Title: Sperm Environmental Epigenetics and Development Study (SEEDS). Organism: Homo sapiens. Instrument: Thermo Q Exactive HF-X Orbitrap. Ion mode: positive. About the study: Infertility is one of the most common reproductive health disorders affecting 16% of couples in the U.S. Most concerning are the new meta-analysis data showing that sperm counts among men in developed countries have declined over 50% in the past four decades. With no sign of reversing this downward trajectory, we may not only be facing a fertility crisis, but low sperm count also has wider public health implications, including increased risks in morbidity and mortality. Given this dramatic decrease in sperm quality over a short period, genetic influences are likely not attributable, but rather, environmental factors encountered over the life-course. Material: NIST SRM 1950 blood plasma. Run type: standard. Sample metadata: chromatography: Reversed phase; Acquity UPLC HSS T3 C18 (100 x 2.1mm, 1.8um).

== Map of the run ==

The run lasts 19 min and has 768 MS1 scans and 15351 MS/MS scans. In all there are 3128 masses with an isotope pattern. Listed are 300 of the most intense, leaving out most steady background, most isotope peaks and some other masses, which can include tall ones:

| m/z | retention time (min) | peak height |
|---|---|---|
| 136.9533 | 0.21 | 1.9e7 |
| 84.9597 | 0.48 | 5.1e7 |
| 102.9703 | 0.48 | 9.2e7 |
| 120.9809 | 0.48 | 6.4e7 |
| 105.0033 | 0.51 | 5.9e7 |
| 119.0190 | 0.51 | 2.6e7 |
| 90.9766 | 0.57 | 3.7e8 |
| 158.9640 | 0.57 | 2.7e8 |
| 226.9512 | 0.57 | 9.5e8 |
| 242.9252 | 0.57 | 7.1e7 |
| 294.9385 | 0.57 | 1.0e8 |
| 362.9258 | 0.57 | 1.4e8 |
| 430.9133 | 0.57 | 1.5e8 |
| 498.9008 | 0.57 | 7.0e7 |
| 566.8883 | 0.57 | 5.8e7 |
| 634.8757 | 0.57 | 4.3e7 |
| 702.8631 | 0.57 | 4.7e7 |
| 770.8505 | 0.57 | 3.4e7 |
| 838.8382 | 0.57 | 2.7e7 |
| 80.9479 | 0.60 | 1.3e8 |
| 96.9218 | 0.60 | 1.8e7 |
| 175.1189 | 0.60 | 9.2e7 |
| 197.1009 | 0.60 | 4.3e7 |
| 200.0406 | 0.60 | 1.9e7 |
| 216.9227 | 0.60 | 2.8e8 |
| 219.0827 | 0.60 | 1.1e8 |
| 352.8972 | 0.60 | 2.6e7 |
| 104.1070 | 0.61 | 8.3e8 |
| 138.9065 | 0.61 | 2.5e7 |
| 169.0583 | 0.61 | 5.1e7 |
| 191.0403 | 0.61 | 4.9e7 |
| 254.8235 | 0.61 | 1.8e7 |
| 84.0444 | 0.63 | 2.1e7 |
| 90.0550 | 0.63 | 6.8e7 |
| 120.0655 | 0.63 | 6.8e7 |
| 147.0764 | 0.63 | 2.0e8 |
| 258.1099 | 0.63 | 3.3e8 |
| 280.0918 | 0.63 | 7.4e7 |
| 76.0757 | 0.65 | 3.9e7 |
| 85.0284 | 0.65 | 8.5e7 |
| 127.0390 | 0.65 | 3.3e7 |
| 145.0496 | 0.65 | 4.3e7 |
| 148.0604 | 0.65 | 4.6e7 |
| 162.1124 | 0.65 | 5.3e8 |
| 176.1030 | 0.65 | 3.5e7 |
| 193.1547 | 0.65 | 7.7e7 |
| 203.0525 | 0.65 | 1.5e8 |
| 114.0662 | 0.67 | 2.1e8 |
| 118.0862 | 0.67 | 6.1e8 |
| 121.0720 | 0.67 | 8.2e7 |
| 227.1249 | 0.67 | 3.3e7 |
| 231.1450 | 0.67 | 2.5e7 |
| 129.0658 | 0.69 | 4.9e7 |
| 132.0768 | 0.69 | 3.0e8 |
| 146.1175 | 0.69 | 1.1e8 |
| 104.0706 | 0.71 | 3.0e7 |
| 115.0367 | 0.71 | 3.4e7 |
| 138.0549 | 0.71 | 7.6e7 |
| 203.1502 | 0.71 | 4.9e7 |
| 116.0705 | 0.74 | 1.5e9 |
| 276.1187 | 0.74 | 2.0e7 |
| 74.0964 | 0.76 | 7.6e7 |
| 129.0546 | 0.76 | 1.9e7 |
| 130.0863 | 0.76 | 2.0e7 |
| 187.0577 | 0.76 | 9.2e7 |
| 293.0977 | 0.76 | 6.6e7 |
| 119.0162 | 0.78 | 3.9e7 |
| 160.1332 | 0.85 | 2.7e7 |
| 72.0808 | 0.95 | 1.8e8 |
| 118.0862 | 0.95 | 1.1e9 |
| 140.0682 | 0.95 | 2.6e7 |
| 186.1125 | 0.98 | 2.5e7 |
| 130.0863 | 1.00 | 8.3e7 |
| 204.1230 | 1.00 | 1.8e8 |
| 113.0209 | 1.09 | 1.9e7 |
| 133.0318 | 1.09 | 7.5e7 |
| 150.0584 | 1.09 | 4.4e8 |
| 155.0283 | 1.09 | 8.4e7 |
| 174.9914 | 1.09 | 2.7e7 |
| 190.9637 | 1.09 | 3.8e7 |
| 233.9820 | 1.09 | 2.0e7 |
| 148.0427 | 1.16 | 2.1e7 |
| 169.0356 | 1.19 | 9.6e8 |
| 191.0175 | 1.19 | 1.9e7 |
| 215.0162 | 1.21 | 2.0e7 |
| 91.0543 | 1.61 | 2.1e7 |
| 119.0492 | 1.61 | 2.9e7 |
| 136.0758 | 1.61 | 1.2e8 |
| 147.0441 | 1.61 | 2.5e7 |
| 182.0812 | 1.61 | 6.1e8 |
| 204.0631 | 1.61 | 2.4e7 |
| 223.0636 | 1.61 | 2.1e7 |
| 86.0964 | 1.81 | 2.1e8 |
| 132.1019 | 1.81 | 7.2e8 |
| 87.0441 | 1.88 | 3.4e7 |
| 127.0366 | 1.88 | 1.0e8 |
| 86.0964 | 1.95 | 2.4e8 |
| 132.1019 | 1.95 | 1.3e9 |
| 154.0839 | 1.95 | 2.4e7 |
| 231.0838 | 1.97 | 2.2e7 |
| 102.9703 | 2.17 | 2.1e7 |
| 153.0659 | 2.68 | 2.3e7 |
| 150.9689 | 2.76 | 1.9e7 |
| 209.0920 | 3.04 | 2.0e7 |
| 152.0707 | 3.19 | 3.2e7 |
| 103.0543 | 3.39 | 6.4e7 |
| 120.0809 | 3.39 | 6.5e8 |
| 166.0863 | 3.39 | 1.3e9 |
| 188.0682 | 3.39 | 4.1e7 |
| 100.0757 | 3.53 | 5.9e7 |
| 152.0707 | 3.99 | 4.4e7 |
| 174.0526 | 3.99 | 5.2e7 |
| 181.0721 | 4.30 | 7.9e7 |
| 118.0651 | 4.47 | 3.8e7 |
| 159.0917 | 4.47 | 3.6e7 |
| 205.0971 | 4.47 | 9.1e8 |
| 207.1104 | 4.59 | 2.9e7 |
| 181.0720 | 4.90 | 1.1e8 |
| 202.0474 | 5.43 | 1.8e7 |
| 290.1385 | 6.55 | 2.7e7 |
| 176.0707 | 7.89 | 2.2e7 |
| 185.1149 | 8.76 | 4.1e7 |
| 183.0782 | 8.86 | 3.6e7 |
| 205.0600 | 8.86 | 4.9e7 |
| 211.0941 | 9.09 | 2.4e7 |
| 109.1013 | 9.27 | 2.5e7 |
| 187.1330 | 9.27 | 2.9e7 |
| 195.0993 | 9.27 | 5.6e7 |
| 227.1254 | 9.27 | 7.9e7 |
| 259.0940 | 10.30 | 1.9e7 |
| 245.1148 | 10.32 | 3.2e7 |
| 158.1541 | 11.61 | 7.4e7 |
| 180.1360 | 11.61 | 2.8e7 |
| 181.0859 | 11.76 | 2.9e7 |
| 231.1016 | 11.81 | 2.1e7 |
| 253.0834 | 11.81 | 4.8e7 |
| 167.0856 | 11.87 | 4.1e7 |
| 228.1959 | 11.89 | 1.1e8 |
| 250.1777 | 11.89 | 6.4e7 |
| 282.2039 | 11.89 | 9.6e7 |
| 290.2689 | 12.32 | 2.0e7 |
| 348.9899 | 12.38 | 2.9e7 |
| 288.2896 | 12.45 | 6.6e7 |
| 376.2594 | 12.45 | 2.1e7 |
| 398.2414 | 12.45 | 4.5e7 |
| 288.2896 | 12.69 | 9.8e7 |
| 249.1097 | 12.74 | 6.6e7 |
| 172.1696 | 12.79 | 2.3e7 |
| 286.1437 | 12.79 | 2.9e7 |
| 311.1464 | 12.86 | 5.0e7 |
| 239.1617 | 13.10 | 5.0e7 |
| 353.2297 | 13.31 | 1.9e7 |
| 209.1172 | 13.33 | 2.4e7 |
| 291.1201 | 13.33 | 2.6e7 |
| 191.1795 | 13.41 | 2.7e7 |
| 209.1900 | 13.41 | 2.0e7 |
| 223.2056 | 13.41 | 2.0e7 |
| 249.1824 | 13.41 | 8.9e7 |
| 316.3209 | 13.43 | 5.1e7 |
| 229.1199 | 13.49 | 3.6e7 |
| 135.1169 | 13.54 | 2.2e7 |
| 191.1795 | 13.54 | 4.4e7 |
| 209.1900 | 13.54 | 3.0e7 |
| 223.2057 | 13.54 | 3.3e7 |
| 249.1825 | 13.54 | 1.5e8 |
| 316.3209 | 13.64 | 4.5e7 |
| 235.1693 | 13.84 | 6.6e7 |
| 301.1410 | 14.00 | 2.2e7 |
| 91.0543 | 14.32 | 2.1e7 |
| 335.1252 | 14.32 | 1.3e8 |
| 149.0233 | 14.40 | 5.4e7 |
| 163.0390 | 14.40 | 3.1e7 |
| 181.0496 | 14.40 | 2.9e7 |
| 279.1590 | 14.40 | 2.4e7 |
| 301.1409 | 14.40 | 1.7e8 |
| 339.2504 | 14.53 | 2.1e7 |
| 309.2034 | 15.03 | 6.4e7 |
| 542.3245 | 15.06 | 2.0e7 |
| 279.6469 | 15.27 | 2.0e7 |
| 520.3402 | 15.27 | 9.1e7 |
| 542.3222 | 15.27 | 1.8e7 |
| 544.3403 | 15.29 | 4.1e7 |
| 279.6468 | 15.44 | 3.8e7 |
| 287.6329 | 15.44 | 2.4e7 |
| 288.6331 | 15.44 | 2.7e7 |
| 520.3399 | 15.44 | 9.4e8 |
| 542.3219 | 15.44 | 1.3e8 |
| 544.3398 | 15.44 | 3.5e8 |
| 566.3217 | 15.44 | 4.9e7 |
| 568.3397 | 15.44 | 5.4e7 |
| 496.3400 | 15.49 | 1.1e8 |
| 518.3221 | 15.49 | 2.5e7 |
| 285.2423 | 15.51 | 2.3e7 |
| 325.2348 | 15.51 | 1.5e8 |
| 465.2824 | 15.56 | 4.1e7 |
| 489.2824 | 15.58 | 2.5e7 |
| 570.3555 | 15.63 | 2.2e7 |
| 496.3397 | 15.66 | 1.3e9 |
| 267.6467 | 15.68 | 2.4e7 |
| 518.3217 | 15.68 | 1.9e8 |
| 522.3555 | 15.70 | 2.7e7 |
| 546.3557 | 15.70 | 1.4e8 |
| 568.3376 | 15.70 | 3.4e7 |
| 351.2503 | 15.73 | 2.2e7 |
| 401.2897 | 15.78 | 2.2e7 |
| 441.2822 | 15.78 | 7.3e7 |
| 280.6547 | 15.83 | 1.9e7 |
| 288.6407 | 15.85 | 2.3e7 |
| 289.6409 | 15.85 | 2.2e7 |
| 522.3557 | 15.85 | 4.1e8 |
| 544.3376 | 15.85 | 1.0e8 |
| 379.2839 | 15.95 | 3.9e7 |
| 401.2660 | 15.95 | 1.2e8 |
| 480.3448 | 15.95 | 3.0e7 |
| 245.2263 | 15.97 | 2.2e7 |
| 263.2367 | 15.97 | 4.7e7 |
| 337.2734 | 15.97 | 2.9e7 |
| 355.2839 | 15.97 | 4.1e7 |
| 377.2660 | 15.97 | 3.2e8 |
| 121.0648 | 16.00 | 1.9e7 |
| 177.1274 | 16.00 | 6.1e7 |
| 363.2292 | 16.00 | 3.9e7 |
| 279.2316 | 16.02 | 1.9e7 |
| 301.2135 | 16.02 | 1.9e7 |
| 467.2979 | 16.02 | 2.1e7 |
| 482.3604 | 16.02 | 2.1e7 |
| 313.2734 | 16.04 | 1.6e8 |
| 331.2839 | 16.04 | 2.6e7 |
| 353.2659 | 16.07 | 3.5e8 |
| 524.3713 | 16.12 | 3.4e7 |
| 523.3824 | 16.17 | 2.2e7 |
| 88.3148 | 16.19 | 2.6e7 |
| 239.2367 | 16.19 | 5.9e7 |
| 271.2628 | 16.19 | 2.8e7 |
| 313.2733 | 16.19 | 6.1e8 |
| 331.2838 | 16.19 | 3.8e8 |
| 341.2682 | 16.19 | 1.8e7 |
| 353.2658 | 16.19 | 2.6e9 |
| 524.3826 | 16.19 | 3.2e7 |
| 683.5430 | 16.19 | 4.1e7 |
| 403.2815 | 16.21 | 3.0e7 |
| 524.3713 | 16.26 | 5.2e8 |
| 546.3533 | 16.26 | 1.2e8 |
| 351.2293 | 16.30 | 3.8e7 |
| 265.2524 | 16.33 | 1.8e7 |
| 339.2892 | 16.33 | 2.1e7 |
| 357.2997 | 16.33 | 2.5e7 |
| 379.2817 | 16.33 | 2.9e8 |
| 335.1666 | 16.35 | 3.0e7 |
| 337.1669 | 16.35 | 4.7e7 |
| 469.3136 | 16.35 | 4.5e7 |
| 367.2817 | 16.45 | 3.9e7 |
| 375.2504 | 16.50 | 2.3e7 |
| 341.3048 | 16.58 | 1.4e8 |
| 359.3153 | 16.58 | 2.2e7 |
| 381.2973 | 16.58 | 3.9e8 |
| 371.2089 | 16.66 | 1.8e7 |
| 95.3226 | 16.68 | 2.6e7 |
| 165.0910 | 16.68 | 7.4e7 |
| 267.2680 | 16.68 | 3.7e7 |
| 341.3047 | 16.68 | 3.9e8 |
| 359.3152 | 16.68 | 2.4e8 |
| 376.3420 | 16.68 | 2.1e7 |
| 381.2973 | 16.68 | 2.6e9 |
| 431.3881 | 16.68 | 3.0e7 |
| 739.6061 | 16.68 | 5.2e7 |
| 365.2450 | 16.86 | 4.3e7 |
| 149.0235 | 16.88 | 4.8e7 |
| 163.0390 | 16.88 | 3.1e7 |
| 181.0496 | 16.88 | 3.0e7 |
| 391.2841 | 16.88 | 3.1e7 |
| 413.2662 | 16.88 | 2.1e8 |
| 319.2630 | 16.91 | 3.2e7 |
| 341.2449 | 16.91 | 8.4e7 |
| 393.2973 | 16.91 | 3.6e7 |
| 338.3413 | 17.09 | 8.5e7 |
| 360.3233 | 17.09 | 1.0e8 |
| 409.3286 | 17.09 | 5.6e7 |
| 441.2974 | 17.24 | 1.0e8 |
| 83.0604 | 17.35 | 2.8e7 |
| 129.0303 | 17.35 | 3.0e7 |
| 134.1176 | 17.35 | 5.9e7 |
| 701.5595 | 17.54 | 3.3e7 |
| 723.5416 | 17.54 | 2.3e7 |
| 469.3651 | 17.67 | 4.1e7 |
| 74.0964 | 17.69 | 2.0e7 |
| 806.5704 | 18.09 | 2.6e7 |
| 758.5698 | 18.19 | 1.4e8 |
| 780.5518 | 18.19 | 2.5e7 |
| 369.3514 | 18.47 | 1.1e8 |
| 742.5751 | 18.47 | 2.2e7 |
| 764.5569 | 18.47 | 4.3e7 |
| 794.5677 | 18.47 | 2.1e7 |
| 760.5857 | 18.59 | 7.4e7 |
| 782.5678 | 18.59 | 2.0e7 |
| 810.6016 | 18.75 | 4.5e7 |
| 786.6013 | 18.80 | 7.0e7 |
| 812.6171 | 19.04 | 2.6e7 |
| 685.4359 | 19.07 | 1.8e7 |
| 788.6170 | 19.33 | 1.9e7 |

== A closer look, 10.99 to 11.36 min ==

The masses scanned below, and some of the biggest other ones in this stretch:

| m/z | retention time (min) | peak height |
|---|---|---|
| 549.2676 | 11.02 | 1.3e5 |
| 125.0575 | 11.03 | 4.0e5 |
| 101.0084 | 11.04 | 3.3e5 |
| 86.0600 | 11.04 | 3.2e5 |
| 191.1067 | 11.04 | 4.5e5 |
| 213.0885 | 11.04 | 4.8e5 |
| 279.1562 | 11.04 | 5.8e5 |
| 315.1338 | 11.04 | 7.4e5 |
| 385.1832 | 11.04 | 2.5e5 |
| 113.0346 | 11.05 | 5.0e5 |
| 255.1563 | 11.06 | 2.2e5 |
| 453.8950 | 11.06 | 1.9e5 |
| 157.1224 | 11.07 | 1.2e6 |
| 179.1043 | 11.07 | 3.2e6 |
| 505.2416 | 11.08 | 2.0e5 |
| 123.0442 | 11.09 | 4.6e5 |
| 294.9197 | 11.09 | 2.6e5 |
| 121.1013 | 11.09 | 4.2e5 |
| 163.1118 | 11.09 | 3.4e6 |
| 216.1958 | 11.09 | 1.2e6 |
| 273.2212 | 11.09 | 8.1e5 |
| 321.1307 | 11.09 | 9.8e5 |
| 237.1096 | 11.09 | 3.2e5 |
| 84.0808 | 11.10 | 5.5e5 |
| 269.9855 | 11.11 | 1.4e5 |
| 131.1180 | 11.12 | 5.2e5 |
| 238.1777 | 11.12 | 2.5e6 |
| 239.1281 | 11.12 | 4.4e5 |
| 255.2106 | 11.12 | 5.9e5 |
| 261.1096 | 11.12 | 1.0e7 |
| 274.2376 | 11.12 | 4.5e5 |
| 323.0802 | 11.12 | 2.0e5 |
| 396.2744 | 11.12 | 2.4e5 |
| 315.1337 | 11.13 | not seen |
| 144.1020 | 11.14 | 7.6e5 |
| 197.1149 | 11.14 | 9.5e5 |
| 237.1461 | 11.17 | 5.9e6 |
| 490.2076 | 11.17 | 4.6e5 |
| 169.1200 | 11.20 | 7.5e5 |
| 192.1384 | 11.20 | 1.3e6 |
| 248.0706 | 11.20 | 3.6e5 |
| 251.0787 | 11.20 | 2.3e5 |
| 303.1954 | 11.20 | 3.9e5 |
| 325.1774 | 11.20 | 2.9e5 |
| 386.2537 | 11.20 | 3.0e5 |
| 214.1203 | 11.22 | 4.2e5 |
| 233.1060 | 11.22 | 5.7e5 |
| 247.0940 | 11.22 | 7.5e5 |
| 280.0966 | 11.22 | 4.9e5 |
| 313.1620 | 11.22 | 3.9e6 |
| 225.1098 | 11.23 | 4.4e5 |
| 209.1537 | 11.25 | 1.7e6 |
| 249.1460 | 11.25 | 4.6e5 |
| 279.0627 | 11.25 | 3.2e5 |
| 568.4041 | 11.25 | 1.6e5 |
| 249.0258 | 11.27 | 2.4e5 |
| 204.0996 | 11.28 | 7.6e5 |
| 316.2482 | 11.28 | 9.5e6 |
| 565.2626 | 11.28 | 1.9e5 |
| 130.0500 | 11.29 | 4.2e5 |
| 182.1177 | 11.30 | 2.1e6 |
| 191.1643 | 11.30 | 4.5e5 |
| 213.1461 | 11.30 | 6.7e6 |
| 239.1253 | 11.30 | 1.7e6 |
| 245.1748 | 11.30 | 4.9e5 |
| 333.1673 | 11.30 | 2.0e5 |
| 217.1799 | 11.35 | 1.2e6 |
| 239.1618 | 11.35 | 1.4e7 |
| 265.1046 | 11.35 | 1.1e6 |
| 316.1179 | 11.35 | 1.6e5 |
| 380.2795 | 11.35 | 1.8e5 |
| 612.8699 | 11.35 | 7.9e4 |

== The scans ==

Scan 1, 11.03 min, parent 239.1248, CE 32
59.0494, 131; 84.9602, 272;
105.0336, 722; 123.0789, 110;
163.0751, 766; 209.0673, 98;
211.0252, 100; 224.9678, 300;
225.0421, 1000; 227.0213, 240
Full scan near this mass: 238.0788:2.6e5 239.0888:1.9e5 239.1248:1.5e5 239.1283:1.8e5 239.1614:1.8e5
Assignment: Reads as siloxane background ion. A better scan would help confirm this. (p = 0.93) The spectrum may be mixed.

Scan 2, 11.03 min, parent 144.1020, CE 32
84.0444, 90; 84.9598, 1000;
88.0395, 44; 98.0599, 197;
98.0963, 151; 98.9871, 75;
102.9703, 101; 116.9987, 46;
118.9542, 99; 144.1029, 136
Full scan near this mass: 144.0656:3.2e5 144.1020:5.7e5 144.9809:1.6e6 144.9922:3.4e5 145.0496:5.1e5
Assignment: The ion is C7H14NO2+. Some main peaks are unassigned, so the spectrum may be mixed. The spectrum may be mixed.

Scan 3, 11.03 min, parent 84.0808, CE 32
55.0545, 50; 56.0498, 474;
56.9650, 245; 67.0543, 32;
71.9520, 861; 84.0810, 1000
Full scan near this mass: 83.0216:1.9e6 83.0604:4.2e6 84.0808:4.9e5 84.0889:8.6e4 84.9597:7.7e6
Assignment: The ion is C5H10N+. The spectrum may be mixed.

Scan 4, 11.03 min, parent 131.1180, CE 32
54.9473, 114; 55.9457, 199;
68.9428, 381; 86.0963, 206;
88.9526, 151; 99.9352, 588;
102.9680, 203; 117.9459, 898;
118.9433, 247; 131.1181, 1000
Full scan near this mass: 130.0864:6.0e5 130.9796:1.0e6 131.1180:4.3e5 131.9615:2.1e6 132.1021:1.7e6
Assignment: Reads as inorganic or metal-containing ion. (p = 0.80) The spectrum may be mixed.

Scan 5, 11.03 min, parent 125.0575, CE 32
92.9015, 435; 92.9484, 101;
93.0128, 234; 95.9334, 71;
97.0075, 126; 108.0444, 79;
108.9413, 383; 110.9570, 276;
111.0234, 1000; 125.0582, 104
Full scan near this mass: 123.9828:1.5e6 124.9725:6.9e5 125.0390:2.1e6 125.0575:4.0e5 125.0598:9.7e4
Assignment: No formula scored well. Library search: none. The spectrum may be mixed.

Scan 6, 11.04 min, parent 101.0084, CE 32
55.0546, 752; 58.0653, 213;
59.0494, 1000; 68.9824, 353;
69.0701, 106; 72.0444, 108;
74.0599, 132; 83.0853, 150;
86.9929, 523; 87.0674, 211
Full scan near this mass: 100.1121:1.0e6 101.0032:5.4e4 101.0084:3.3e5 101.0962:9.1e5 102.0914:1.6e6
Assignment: Precursor loses CH4O to 68.9824. No formula scored well. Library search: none. The spectrum may be mixed.

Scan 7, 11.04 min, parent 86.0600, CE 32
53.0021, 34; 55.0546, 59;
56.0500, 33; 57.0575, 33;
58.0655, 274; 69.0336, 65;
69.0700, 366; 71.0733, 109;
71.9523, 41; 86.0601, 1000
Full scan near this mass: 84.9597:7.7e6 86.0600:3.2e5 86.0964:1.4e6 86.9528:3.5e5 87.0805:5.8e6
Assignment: Likely formula C4H7NO ([M+H]+, ion C4H8NO+). The spectrum may be mixed.

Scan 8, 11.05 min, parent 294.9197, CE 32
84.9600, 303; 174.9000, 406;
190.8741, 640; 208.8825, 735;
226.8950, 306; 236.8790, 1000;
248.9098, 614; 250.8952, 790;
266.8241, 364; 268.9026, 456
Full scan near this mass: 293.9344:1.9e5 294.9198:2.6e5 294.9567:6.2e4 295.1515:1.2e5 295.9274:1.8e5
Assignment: Reads as inorganic or metal-containing ion. (p = 0.80)

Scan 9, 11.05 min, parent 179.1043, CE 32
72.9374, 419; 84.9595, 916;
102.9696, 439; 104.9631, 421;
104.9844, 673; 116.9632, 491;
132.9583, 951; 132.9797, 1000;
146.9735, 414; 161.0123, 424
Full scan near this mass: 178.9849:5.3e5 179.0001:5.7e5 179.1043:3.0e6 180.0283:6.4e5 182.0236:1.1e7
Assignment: Best ion formula, uncertain: C9H16NaO2+. Another ion of the same compound would help confirm this. Some main peaks are unassigned, so the spectrum may be mixed.

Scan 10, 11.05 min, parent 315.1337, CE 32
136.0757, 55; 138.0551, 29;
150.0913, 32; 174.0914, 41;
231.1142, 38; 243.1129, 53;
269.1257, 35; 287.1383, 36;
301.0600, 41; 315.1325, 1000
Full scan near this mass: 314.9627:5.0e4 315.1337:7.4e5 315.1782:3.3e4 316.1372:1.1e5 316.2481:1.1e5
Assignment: Best ion formula, uncertain: C17H19N2O4+. (p = 0.76).
Peak assignments:
  m/z 136.0757 C8H10NO+
  m/z 138.0551 C7H8NO2+
  m/z 150.0913 C9H12NO+
  m/z 174.0914 C11H12NO+
  m/z 243.1129 C14H15N2O2+
  m/z 287.1383 C16H19N2O3+
  m/z 315.1325 C17H19N2O4+ (precursor)

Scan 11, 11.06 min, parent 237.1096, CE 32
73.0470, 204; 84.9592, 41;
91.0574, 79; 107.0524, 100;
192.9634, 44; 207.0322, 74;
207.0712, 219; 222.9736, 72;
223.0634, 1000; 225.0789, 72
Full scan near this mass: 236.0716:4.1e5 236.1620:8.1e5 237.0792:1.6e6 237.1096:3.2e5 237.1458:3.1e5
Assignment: Reads as siloxane background ion. (p = 0.95) The spectrum may be mixed.

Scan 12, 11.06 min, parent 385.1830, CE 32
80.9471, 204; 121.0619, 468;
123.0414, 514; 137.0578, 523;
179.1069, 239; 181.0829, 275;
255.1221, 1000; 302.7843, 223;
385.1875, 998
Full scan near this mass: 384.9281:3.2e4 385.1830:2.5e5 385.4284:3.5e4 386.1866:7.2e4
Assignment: Tentative formulas, best first: C17H30NaO8+, score 0.56. If right, neutral C17H30O8, [M+Na]+. Under C17H30NaO8+: peaks explained: 255.1221 C13H19O5+, 181.0829 C8H14NaO3+, 179.1069 C11H15O2+, 137.0578 C6H10NaO2+, 123.0414 C5H8NaO2+, 121.0619 C6H10NaO+. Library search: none.

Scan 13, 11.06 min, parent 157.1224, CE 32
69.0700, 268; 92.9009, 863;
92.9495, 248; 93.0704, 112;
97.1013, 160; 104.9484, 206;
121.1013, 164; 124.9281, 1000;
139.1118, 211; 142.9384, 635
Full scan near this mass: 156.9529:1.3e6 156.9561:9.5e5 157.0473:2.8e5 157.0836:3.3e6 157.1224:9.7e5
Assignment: Likely formula C9H16O2 ([M+H]+, ion C9H17O2+). Some main peaks are unassigned, so the spectrum may be mixed. The spectrum may be mixed.

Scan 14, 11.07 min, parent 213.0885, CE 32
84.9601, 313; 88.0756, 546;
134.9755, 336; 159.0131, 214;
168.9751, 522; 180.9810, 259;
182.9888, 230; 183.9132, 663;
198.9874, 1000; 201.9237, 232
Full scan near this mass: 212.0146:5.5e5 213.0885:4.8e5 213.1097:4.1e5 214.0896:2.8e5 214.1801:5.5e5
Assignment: By mass alone: 88.0756 C4H10NO+. No formula scored well. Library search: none. The spectrum may be mixed.

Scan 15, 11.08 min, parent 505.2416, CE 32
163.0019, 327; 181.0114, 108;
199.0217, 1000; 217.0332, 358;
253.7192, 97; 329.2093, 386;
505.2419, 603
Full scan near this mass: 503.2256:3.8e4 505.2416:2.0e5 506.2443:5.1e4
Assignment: Likely formula C25H38O9 ([M+Na]+, ion C25H38NaO9+). (p = 0.93).
Peak assignments:
  m/z 181.0114 C6H6NaO5+
  m/z 199.0217 C6H8NaO6+
  m/z 329.2093 C19H30NaO3+
  m/z 505.2419 C25H38NaO9+ (precursor)
Chance of each structure for C25H38O9 [M+Na]+:
  11-beta-hydroxyandrosterone-3-glucuronide, CC12CC(O)C3C(CCC4CC(OC5OC(C(=O)O)C(O)C(O)C5O)CCC43C)C1CCC2=O: 0.16
  none of these: 0.84

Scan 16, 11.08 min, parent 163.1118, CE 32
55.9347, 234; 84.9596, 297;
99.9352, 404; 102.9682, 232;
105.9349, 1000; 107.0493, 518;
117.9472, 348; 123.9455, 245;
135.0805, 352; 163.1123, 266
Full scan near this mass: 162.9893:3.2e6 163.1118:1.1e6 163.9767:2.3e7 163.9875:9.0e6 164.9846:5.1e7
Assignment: Reads as inorganic or metal-containing ion. (p = 0.80) The spectrum may be mixed.

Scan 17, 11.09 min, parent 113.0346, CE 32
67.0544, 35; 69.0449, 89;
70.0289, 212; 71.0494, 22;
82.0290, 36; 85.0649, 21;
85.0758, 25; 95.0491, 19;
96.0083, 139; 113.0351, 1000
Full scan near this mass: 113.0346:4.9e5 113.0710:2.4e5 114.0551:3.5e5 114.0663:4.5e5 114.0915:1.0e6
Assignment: Tentatively Uracil, O=c1cc[nH]c(=O)[nH]1 (C4H4N2O2, [M+H]+). (p = 0.64) The spectrum may be mixed.
Peak assignments:
  m/z 69.0449 C3H5N2+
  m/z 70.0289 C3H4NO+
  m/z 96.0083 C4H2NO2+
  m/z 113.0351 C4H5N2O2+ (precursor)
Chance of each structure for C4H4N2O2 [M+H]+:
  Uracil, O=c1cc[nH]c(=O)[nH]1: 0.64
  none of these: 0.36

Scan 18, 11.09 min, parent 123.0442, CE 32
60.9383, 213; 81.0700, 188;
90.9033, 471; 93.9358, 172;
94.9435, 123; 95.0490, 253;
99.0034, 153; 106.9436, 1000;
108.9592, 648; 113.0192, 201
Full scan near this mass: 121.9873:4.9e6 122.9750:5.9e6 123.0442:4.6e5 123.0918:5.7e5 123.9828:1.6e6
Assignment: Best ion formula, uncertain: C7H7O2+. This spectrum alone may not be enough to confirm it. Some main peaks are unassigned, so the spectrum may be mixed. The spectrum may be mixed.

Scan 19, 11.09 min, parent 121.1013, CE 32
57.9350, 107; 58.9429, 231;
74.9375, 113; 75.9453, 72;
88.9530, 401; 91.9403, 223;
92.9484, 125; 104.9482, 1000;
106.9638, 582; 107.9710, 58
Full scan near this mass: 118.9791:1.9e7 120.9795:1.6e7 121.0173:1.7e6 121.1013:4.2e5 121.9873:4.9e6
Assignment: Best ion formula, uncertain: C9H13+. May be an in-source fragment. Some main peaks are unassigned, so the spectrum may be mixed. The spectrum may be mixed.

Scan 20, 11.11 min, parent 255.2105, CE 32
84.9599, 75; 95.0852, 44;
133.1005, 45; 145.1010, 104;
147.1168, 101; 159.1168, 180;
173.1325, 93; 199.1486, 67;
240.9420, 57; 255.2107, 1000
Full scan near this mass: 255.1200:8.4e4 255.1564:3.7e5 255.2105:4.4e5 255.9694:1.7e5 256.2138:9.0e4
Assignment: The ion is C19H27+. (p = 1.00).
Peak assignments:
  m/z 95.0852 C7H11+
  m/z 133.1005 C10H13+
  m/z 145.1010 C11H13+
  m/z 147.1168 C11H15+
  m/z 159.1168 C12H15+
  m/z 173.1325 C13H17+
  m/z 199.1486 C15H19+
  m/z 255.2107 C19H27+ (precursor)

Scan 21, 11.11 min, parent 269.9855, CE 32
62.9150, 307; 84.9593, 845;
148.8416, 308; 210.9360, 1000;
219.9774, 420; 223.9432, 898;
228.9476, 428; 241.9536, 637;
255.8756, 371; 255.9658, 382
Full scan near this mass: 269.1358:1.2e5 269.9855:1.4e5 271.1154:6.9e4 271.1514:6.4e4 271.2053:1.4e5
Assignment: Reads as inorganic or metal-containing ion. (p = 0.80)

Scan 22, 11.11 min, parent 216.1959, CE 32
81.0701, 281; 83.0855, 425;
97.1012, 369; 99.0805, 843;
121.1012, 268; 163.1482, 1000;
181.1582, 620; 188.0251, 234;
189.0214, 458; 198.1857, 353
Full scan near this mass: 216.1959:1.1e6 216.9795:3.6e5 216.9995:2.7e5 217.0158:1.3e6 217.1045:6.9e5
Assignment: The ion is C12H26NO2+. (p = 1.00).
Peak assignments:
  m/z 81.0701 C6H9+
  m/z 83.0855 C6H11+
  m/z 97.1012 C7H13+
  m/z 99.0805 C6H11O+
  m/z 121.1012 C9H13+
  m/z 163.1482 C12H19+
  m/z 181.1582 C12H21O+
  m/z 198.1857 C12H24NO+
Chance of each structure for C12H25NO2 [M+H]+:
  12-hydroxydodecanamide, NC(=O)CCCCCCCCCCCO: 0.15
  3-hydroxydodecanamide, CCCCCCCCCC(O)CC(N)=O: 0.07
  none of these: 0.78

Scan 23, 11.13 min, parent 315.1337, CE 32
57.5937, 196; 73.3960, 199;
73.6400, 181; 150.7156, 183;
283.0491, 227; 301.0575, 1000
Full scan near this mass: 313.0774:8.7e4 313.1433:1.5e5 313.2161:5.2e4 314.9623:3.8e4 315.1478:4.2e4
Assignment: Best ion formula, uncertain: C17H19N2O4+. A better scan would help confirm this. Some main peaks are unassigned, so the spectrum may be mixed.

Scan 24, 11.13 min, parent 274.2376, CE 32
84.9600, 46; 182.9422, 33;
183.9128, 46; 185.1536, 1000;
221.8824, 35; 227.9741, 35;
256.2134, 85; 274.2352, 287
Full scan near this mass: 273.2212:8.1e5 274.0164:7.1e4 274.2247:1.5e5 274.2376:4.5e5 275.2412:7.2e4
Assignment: Likely formula C15H32NO3 ([M]+, ion C15H32NO3+). (p = 0.80).
Peak assignments:
  m/z 185.1536 C11H21O2+
  m/z 274.2352 C15H32NO3+ (precursor)
Chance of each structure for C15H32NO3 [M]+:
  CCCCCCCCC(=O)OCC[N+](C)(C)CCO (in silico): 0.14
  none of these: 0.86

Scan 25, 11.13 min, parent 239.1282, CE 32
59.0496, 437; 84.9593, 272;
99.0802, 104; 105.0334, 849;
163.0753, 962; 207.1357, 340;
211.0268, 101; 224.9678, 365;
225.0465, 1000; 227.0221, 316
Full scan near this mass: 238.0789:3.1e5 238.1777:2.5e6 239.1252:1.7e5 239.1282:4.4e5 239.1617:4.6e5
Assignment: Best ion formula, uncertain: C13H19O4+. This spectrum alone may not be enough to confirm it. The spectrum may be mixed.

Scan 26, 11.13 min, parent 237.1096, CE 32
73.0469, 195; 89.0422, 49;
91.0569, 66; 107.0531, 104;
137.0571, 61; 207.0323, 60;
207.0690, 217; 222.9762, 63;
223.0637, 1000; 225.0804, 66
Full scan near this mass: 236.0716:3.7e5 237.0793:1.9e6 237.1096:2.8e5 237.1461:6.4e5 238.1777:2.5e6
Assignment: Reads as siloxane background ion. (p = 0.95) The spectrum may be mixed.

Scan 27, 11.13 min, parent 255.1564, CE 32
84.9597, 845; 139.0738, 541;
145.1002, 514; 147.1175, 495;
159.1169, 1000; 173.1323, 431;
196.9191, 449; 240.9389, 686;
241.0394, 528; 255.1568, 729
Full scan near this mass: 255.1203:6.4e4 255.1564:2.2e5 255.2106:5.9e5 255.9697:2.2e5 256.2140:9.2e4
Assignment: No formula scored well. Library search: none. The spectrum may be mixed.

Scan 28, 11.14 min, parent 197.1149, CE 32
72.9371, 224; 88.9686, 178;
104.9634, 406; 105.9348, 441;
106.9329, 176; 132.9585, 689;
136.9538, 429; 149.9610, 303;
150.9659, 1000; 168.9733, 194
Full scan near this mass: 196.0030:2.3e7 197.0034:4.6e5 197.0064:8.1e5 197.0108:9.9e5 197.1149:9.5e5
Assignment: Reads as inorganic or metal-containing ion. (p = 0.80) The spectrum may be mixed.

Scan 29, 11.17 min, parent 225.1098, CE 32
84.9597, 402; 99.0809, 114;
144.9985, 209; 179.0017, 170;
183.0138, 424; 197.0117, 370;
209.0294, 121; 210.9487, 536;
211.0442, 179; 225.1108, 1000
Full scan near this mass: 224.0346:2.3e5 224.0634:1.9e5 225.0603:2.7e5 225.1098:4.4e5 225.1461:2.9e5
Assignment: Best ion formula, uncertain: C10H18NaO4+. Another ion of the same compound would help confirm this. Some main peaks are unassigned, so the spectrum may be mixed. The spectrum may be mixed.

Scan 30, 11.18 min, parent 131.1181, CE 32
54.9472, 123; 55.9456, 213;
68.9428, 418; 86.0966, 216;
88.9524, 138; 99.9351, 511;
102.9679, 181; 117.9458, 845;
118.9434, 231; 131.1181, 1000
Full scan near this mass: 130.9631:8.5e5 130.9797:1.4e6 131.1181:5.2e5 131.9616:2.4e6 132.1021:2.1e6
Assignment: Reads as inorganic or metal-containing ion. (p = 0.80) The spectrum may be mixed.

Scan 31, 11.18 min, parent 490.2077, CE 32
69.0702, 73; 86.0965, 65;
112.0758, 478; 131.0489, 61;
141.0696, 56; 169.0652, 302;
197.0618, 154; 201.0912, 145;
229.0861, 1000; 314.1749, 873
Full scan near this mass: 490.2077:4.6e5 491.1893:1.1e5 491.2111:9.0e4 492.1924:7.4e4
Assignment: Likely formula C25H31NO9 ([M+H]+, ion C25H32NO9+). (p = 0.89).
Peak assignments:
  m/z 69.0702 C5H9+
  m/z 86.0965 C5H12N+
  m/z 112.0758 C6H10NO+
  m/z 131.0489 C9H7O+
  m/z 141.0696 C11H9+
  m/z 169.0652 C12H9O+
  m/z 201.0912 C13H13O2+
  m/z 229.0861 C14H13O3+
  m/z 314.1749 C19H24NO3+
Chance of each structure for C25H31NO9 [M+H]+:
  COc1cc(C=CC=CC=CC(=O)N2CCCCC2)ccc1OC1OC(C(=O)O)C(O)C(O)C1O (in silico): 0.15
  none of these: 0.85

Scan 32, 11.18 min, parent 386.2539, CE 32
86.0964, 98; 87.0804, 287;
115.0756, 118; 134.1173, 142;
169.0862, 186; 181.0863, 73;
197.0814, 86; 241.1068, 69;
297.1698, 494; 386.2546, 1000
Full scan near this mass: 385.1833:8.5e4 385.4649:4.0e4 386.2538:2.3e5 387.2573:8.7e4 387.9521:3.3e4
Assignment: Best ion formula, uncertain: C20H36NO6+. (p = 0.82).
Peak assignments:
  m/z 86.0964 C5H12N+
  m/z 87.0804 C5H11O+
  m/z 115.0756 C6H11O2+
  m/z 134.1173 C6H16NO2+
  m/z 169.0862 C9H13O3+
  m/z 181.0863 C10H13O3+
  m/z 197.0814 C10H13O4+
  m/z 241.1068 C12H17O5+
  m/z 297.1698 C16H25O5+
  m/z 386.2546 C20H36NO6+ (precursor)

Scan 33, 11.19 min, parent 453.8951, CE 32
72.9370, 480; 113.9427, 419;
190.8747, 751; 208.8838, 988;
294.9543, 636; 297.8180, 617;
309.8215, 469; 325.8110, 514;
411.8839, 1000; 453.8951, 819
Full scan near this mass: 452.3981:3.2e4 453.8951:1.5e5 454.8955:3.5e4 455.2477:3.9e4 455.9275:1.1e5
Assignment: Reads as inorganic or metal-containing ion. (p = 0.80)

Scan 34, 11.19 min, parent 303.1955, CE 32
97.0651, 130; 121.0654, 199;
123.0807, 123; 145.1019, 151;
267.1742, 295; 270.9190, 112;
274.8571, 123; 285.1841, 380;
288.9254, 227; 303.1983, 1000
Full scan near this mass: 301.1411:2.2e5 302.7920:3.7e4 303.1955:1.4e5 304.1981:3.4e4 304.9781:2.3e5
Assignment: Precursor loses H2O to 285.1841, 2 H2O to 267.1742. By mass alone: 123.0807 C8H11O+, 97.0651 C6H9O+. No formula scored well. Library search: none.

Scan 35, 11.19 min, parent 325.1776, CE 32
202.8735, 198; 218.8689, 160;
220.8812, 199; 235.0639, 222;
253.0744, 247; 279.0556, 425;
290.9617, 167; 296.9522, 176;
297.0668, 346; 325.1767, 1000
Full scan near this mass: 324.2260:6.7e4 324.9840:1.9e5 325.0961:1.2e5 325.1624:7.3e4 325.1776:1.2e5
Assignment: The ion is C19H26NaO3+. Another ion of the same compound would help confirm this. Some main peaks are unassigned, so the spectrum may be mixed. The spectrum may be mixed.

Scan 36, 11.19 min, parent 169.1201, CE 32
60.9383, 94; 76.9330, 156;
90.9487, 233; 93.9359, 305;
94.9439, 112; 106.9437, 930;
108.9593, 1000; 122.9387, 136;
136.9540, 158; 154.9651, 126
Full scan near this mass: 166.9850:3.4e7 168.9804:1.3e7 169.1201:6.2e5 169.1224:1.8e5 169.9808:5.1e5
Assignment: Reads as inorganic or metal-containing ion. (p = 0.80) The spectrum may be mixed.

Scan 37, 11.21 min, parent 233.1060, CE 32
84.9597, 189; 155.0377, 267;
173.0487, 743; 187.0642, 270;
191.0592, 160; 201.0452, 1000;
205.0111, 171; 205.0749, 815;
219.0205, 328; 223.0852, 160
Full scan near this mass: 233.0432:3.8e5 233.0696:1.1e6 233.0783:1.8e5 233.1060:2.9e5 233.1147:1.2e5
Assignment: Precursor loses C2H4 to 205.0749. No formula scored well. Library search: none. The spectrum may be mixed.

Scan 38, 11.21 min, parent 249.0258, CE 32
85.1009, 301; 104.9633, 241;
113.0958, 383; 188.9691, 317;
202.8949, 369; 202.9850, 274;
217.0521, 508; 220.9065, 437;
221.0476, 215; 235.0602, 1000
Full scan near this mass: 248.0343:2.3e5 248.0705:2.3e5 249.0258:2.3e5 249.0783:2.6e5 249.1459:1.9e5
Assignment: Reads as inorganic or metal-containing ion. (p = 0.65) The spectrum may be mixed.

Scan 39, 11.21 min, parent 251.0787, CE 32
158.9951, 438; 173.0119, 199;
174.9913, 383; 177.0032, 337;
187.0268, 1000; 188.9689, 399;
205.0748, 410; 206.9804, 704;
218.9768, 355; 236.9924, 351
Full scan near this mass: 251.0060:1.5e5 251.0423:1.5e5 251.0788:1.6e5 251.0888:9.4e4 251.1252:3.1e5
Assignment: No formula scored well. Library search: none. The spectrum may be mixed.

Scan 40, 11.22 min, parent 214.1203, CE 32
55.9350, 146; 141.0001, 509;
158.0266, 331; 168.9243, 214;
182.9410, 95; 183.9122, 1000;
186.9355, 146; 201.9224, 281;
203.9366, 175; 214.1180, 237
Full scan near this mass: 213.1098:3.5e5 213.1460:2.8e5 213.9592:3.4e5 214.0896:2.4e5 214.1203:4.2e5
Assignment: No formula scored well. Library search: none. The spectrum may be mixed.

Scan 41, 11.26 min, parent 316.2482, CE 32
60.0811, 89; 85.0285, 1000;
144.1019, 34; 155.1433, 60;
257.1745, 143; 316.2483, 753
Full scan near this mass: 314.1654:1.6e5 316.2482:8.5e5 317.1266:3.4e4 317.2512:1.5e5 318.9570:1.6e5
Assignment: C17H33NO4, seen as [M+H]+: CAR 10:0.
Peak assignments:
  m/z 60.0811 C3H10N+
  m/z 85.0285 C4H5O2+
  m/z 144.1019 C7H14NO2+
  m/z 155.1433 C10H19O+
  m/z 257.1745 C14H25O4+
  m/z 316.2483 C17H34NO4+ (precursor)

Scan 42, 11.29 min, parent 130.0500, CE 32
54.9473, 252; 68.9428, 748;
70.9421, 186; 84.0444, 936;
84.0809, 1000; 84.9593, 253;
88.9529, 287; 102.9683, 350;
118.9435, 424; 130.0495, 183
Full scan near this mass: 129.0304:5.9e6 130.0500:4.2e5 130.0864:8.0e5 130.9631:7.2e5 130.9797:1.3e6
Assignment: The ion is C5H8NO3+. A better scan would help confirm this. Some main peaks are unassigned, so the spectrum may be mixed. The spectrum may be mixed.

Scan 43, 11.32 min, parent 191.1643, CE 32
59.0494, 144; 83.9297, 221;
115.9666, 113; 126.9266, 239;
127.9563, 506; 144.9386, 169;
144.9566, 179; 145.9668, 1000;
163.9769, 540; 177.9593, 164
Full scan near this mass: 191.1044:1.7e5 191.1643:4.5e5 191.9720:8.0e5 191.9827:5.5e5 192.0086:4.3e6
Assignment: Best ion formula, uncertain: C10H23O3+. This spectrum alone may not be enough to confirm it. Some main peaks are unassigned, so the spectrum may be mixed. The spectrum may be mixed.

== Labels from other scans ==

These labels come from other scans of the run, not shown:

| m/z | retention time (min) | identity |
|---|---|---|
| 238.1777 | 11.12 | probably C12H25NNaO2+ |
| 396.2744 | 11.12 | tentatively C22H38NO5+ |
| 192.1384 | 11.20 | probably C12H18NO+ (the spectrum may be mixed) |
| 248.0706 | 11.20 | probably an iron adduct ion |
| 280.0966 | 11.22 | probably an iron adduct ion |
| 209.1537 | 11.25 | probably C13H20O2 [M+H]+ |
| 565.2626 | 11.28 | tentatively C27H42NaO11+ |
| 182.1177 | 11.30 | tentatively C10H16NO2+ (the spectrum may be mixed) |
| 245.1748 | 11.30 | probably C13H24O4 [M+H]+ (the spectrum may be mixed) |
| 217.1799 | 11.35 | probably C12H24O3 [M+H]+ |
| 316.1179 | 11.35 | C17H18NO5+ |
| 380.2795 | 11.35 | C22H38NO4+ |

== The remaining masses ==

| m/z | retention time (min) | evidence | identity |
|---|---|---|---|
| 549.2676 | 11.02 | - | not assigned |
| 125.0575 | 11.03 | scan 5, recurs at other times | not assigned (perhaps background, or a peak's tail) |
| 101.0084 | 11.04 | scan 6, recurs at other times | not assigned (perhaps background, or a peak's tail) |
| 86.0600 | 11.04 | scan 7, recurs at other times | probably C4H7NO [M+H]+ (the spectrum may be mixed) (perhaps background, or a peak's tail) |
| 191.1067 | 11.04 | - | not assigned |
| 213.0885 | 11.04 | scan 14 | not assigned |
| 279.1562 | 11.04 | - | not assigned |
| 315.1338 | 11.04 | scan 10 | tentatively C17H19N2O4+ |
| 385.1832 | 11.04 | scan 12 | not assigned |
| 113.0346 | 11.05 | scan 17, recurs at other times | tentatively Uracil, C4H4N2O2 [M+H]+ (the spectrum may be mixed) (perhaps background, or a peak's tail) |
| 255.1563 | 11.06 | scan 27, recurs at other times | not assigned (perhaps background, or a peak's tail) |
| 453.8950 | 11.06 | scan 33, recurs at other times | probably an inorganic or metal-containing ion (perhaps background, or a peak's tail) |
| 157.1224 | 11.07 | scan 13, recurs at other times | probably C9H16O2 [M+H]+ (the spectrum may be mixed) (perhaps background, or a peak's tail) |
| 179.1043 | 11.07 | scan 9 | tentatively C9H16NaO2+ (the spectrum may be mixed) |
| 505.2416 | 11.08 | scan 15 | probably C25H38O9 [M+Na]+ |
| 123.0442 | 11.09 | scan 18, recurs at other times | tentatively C7H7O2+ (the spectrum may be mixed) (perhaps background, or a peak's tail) |
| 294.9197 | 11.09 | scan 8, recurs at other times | probably an inorganic or metal-containing ion (perhaps background, or a peak's tail) |
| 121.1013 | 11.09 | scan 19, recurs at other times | tentatively C9H13+ (the spectrum may be mixed) (perhaps background, or a peak's tail) |
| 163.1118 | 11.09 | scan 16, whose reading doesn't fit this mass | not assigned |
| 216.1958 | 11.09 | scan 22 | C12H26NO2+ |
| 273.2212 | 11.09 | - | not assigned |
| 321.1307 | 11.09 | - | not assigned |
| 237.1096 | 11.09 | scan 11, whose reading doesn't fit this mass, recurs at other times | not assigned (perhaps background, or a peak's tail) |
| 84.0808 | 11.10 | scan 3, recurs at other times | probably C5H10N+ (the spectrum may be mixed) (perhaps background, or a peak's tail) |
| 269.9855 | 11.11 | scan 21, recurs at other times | probably an inorganic or metal-containing ion (perhaps background, or a peak's tail) |
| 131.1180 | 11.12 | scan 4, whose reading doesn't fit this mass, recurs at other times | not assigned (perhaps background, or a peak's tail) |
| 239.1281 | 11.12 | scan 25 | tentatively C13H19O4+ (the spectrum may be mixed) |
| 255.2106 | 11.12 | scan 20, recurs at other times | C19H27+ (perhaps background, or a peak's tail) |
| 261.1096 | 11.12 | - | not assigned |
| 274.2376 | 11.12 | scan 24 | probably C15H32NO3 [M]+ |
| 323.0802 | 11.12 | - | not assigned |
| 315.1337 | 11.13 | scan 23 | tentatively C17H19N2O4+ (the spectrum may be mixed) (not in the survey scan, so doubtful) |
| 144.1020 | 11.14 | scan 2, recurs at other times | probably C7H14NO2+ (the spectrum may be mixed) (perhaps background, or a peak's tail) |
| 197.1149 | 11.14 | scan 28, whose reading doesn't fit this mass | not assigned |
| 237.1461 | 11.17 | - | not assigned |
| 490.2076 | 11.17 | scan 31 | probably C25H31NO9 [M+H]+ |
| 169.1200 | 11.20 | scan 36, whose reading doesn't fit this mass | not assigned |
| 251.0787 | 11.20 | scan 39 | not assigned |
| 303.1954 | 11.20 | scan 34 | not assigned |
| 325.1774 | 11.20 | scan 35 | probably C19H26NaO3+ (the spectrum may be mixed) |
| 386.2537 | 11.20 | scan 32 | tentatively C20H36NO6+ |
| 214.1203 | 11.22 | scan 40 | not assigned |
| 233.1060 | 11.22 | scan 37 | not assigned |
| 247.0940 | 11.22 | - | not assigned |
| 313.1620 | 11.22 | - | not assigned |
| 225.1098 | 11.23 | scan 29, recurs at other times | tentatively C10H18NaO4+ (the spectrum may be mixed) (perhaps background, or a peak's tail) |
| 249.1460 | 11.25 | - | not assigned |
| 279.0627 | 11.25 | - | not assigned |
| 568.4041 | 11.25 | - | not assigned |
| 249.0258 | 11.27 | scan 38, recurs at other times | probably an inorganic or metal-containing ion (perhaps background, or a peak's tail) |
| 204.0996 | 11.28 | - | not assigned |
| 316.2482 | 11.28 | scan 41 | putatively CAR 10:0, C17H33NO4 [M+H]+ |
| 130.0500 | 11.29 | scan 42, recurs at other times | probably C5H8NO3+ (the spectrum may be mixed) (perhaps background, or a peak's tail) |
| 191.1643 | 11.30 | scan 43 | tentatively C10H23O3+ (the spectrum may be mixed) |
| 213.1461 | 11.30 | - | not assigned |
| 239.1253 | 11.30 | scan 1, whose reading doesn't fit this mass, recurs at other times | not assigned (perhaps background, or a peak's tail) |
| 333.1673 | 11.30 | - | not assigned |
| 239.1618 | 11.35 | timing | probably [M+Na]+ of the molecule that gives 217.1799 (C12H24O3) |
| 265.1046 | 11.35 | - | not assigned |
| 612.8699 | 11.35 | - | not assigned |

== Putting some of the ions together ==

- At 11.35 min, 2 masses probably come from one molecule, C12H24O3: 217.1799 [M+H]+ and 239.1618 [M+Na]+.